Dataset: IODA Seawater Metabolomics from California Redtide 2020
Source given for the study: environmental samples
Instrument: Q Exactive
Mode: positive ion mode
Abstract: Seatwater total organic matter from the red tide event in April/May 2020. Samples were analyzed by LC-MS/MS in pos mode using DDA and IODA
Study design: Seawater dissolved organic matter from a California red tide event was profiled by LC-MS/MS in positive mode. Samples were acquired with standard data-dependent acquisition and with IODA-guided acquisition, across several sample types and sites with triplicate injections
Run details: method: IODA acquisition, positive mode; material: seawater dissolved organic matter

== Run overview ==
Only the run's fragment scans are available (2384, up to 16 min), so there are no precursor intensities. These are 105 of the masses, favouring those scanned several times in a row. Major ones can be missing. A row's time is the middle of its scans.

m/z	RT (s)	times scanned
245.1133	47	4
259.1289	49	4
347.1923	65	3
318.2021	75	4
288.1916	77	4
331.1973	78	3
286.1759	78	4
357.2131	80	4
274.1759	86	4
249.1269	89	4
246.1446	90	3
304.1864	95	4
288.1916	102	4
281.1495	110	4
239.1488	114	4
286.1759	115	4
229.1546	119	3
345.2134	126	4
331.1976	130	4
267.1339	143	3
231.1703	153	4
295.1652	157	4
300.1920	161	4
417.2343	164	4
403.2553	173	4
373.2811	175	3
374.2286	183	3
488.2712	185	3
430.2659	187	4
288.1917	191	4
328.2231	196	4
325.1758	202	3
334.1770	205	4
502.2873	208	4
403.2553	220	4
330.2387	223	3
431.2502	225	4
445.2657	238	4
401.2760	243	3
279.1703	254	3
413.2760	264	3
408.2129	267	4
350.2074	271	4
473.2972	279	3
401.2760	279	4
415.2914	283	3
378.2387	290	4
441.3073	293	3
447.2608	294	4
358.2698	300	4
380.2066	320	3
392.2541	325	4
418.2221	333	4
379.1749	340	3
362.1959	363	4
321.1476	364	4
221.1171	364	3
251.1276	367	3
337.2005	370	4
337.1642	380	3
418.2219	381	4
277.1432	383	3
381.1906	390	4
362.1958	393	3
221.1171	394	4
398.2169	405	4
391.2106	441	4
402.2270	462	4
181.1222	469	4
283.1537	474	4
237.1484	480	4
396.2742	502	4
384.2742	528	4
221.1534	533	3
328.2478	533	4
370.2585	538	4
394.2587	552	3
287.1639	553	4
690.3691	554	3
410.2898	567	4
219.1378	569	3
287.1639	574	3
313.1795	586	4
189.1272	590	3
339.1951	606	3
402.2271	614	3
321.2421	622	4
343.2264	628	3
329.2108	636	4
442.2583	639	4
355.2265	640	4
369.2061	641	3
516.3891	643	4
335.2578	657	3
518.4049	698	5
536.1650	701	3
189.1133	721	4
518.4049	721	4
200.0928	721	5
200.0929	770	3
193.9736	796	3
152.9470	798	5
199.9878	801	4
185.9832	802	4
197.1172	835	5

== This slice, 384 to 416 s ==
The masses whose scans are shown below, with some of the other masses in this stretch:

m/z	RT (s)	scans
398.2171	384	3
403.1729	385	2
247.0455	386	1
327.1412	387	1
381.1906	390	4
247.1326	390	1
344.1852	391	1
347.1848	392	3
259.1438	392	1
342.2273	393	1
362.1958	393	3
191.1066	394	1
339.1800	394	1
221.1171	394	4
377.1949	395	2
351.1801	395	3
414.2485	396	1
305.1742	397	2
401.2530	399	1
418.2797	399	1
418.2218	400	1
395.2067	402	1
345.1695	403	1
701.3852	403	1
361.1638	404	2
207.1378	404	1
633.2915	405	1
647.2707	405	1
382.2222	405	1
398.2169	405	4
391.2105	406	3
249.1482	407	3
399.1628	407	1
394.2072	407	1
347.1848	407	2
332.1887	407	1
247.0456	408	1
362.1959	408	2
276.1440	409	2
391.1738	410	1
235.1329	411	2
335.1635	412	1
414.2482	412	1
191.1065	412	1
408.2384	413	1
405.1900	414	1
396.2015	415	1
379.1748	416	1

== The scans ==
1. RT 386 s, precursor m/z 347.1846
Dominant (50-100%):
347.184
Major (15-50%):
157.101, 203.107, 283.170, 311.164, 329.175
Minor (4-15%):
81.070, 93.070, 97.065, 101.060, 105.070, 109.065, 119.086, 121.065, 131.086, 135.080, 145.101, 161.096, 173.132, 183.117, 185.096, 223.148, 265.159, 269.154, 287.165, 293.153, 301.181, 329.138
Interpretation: The ion is C20H27O5+. Confidence 1.00.

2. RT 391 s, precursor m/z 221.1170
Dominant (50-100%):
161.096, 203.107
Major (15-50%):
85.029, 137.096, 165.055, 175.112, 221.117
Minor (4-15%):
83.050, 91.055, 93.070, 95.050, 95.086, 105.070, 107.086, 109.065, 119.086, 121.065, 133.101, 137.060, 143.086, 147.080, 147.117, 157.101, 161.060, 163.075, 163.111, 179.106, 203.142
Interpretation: Likely formula C13H16O3 ([M+H]+, ion C13H17O3+). Confidence 0.83.

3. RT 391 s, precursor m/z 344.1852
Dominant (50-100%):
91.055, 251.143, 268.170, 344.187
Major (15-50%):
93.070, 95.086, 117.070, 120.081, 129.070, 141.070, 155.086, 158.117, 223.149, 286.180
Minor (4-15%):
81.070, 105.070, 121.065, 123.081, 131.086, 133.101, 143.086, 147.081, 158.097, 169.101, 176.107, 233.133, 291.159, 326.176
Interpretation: The ion is C20H26NO4+. Confidence 0.99.

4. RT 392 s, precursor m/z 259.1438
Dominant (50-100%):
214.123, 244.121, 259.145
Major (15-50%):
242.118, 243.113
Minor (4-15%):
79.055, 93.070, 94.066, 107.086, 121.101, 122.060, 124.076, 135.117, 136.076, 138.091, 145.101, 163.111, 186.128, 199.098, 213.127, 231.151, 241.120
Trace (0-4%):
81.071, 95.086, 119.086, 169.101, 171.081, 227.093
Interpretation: Likely formula C15H18N2O2 ([M+H]+, ion C15H19N2O2+). Confidence 0.90.

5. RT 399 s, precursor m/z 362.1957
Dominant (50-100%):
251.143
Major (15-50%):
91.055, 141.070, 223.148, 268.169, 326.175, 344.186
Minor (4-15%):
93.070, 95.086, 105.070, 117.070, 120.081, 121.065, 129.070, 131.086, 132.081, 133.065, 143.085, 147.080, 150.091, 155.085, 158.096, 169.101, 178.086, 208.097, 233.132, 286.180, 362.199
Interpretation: The ion is C20H28NO5+. Confidence 1.00.

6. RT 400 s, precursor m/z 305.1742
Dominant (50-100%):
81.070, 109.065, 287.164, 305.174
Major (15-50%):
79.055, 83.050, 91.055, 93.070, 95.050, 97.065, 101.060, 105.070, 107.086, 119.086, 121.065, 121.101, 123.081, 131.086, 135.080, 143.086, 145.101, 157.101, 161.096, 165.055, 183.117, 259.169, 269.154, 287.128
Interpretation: The ion is C18H25O4+. Confidence 0.98.

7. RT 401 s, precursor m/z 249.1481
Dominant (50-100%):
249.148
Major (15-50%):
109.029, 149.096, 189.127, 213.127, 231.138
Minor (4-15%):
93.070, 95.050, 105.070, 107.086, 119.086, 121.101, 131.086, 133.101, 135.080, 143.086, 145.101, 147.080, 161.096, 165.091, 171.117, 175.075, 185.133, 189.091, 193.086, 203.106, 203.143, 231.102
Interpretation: Likely formula C15H20O3 ([M+H]+, ion C15H21O3+). Confidence 0.84.

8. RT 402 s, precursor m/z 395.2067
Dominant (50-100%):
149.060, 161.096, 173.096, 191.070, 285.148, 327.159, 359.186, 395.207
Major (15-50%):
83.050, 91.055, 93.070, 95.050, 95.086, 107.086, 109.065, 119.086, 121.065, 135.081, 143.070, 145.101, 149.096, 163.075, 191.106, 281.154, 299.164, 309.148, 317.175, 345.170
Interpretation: Likely formula C21H30O7 ([M+H]+, ion C21H31O7+). Confidence 0.95.

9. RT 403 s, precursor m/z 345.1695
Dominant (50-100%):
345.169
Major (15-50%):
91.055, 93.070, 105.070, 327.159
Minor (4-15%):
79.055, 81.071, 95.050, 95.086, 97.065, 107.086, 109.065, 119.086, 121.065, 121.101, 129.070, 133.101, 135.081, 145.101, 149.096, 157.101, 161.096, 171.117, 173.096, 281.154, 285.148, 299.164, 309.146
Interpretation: Assigned ions: 327.159 C20H23O4+, 105.070 C8H9+, 93.070 C7H9+, 91.055 C7H7+. The ion is C20H25O5+. Confidence 1.00.

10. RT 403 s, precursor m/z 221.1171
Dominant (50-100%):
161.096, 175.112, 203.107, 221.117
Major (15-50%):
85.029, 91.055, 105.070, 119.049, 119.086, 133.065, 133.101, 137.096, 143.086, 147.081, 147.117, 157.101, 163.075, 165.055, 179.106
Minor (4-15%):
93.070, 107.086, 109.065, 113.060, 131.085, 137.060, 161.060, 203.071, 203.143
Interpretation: Peaks explained: 203.107 C13H15O2+, 175.112 C12H15O+, 161.096 C11H13O+, 133.065 C9H9O+. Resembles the [M+H-2H2O]+ spectrum of artemisinin (CC1CCC2C(C)C(=O)OC3OC4(C)CCC1C32OO4, m/z 247.1329); the precursor differs by -C2H2. That gives C13H17O3+. The formula is firmer than the structure.

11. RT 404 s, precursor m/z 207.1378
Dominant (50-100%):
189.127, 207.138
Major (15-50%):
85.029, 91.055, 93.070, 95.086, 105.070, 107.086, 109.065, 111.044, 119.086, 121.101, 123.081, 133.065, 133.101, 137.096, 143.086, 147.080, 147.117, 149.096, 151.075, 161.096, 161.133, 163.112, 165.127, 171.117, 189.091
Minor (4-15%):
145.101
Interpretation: Assigned ions: 189.127 C13H17O+, 161.096 C11H13O+, 149.096 C10H13O+, 119.086 C9H11+. Likely formula C13H18O2 ([M+H]+, ion C13H19O2+). Confidence 0.78.
Chance of each structure for C13H18O2 [M+H]+: 4-Oxo-b-ionone, CC(=O)C=CC1=C(C)C(=O)CCC1(C)C (7%); CC1=CCC2(O1)C(C)=CC(=O)CC2(C)C (6%); 3,5,5-trimethyl-4-[(E)-3-oxobut-1-enyl]cyclohex-3-en-1-one, CC(=O)C=CC1=C(C)CC(=O)CC1(C)C (5%); not listed (82%)

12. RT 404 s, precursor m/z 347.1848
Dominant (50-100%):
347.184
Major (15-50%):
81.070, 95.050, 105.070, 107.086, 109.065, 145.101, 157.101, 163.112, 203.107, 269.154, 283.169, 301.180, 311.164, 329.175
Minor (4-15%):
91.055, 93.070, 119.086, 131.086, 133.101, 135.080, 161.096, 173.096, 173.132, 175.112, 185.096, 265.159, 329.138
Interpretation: The ion is C20H27O5+. Confidence 1.00.

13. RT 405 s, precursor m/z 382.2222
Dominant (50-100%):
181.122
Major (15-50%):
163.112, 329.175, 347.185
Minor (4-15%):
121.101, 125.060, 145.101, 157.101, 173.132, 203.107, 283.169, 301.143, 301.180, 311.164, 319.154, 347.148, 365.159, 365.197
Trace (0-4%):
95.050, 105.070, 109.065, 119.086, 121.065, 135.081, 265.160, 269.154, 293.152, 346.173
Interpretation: Likely formula C20H28O6 ([M+NH4]+, ion C20H32NO6+). Confidence 0.99.

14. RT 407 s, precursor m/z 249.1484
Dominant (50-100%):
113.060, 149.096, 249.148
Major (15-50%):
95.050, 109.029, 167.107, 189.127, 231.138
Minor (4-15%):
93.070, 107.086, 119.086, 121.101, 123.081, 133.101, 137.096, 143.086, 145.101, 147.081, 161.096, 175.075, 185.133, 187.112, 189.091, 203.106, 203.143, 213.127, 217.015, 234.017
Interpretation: The ion is C15H21O3+. Confidence 1.00.

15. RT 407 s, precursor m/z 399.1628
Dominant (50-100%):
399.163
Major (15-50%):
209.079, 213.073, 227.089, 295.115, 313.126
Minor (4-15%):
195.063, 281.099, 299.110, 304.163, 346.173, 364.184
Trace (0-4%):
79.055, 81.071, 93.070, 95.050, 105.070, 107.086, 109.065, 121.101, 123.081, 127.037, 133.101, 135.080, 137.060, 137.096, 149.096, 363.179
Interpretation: Assigned product ions: 313.126 C13H22NaO7+, 295.115 C13H20NaO6+. Likely formula C17H28O9 ([M+Na]+, ion C17H28NaO9+). Confidence 0.99.
Chance of each structure for C17H28O9 [M+Na]+: COC(=O)CC(C)OC(=O)CC(C)OC(=O)CC(C)OC(=O)CC(C)O (in silico) (10%); not listed (90%)

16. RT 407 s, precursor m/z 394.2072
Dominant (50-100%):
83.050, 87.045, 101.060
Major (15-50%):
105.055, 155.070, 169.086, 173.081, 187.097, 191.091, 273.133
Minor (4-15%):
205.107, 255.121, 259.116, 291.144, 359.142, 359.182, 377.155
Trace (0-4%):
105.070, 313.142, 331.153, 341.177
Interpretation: Comes out with scan 15, and the two masses fit one molecule, C17H28O9, as [M+Na]+ there and [M+NH4]+ here. So this ion is probably C17H32NO9+.
Chance of each structure for C17H28O9 [M+NH4]+: CCC(O)CC(=O)OC(C)CC(=O)OC(C)CC(=O)OC(C)CC(=O)O (in silico) (9%); COC(=O)CC(C)OC(=O)CC(C)OC(=O)CC(C)OC(=O)CC(C)O (in silico) (3%); not listed (88%)

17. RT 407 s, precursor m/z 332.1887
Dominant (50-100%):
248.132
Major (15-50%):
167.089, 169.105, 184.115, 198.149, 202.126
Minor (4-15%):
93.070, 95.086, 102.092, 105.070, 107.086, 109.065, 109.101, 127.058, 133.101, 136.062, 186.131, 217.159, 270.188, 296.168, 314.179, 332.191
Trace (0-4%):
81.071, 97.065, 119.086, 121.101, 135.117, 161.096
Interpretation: Fragments: 248.132 C11H22NO3S+, 202.126 C10H20NOS+, 169.105 C10H17S+. Likely formula C16H29NO4S ([M+H]+, ion C16H30NO4S+). Confidence 0.89.

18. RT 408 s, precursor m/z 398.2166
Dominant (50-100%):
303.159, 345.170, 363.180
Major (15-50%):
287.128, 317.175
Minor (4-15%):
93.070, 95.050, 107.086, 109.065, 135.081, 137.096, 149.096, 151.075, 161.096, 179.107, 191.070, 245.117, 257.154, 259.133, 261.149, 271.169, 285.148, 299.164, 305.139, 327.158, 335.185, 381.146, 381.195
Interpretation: Fragment formulas: 363.180 C20H27O6+, 345.170 C20H25O5+, 317.175 C19H25O4+, 303.159 C18H23O4+, 299.164 C19H23O3+, 287.128 C17H19O4+. Likely formula C20H28O7 ([M+NH4]+, ion C20H32NO7+). Confidence 0.99.

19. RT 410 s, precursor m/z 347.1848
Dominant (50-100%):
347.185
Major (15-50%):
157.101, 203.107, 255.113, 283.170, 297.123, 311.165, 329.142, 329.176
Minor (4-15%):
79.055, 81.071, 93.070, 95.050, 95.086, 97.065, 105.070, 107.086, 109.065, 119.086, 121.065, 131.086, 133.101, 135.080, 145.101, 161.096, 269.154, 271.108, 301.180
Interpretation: The ion is C20H27O5+. Confidence 0.98.

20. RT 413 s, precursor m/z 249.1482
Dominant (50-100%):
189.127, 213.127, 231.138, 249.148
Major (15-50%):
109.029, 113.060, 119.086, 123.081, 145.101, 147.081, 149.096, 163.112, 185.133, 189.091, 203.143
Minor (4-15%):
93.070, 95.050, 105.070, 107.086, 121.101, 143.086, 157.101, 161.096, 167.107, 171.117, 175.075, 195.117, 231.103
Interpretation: Likely formula C15H20O3 ([M+H]+, ion C15H21O3+). Confidence 0.97.

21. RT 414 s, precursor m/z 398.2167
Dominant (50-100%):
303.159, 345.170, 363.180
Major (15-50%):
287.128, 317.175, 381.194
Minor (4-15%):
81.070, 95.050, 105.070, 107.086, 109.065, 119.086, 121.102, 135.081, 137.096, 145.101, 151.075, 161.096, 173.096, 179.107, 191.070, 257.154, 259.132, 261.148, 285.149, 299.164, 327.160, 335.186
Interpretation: Peaks explained: 363.180 C20H27O6+, 345.170 C20H25O5+. Likely formula C20H28O7 ([M+NH4]+, ion C20H32NO7+). Confidence 0.99.

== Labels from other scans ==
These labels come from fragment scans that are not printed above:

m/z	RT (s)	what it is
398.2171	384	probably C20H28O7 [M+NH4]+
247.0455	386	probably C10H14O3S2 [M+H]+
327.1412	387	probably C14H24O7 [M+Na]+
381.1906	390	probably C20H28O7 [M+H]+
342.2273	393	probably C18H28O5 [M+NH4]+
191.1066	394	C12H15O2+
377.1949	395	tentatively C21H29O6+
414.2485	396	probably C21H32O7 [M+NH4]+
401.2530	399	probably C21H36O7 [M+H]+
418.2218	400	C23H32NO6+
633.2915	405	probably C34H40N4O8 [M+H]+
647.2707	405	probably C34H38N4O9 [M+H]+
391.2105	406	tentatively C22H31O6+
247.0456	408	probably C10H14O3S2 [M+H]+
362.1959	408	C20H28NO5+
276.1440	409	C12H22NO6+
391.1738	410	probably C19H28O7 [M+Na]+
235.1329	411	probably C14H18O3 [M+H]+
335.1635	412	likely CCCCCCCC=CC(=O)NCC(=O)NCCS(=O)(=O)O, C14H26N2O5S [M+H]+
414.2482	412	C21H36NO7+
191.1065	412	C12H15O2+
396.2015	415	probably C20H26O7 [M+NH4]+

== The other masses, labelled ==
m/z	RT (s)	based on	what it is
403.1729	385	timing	probably [M+Na]+ of the molecule that gives 381.1906 (C20H28O7)
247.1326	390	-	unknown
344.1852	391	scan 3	C20H26NO4+
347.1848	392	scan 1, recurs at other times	C20H27O5+ (perhaps background, or a peak's tail)
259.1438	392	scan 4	probably C15H18N2O2 [M+H]+
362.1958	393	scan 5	C20H28NO5+
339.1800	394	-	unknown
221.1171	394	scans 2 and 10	probably C13H16O3 [M+H]+
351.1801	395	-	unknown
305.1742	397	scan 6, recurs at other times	C18H25O4+ (perhaps background, or a peak's tail)
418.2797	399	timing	probably [M+NH4]+ of the molecule that gives 401.2530 (C21H36O7)
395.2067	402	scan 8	probably C21H30O7 [M+H]+
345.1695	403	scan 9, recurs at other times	C20H25O5+ (perhaps background, or a peak's tail)
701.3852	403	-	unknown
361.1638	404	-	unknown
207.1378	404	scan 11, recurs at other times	probably C13H18O2 [M+H]+ (perhaps background, or a peak's tail)
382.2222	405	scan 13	probably C20H28O6 [M+NH4]+
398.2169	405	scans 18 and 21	probably C20H28O7 [M+NH4]+
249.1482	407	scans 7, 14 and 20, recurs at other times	probably C15H20O3 [M+H]+ (perhaps background, or a peak's tail)
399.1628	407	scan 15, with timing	probably [M+Na]+ of the molecule that gives 394.2072 (C17H28O9)
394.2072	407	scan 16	probably C17H28O9 [M+NH4]+
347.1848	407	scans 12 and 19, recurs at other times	C20H27O5+ (perhaps background, or a peak's tail)
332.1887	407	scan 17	probably C16H29NO4S [M+H]+
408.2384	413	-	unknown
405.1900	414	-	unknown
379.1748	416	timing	probably [M+H]+ of the molecule that gives 396.2015 (C20H26O7)

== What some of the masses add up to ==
- At 390 s, 2 masses probably come from one molecule, C20H28O7: 381.1906 [M+H]+ and 403.1729 [M+Na]+.
- At 399 s, 2 masses probably come from one molecule, C21H36O7: 401.2530 [M+H]+ and 418.2797 [M+NH4]+.
- At 407 s, 2 masses probably come from one molecule, C17H28O9: 394.2072 [M+NH4]+ and 399.1628 [M+Na]+.
- At 415 s, 2 masses probably come from one molecule, C20H26O7: 396.2015 [M+NH4]+ and 379.1748 [M+H]+.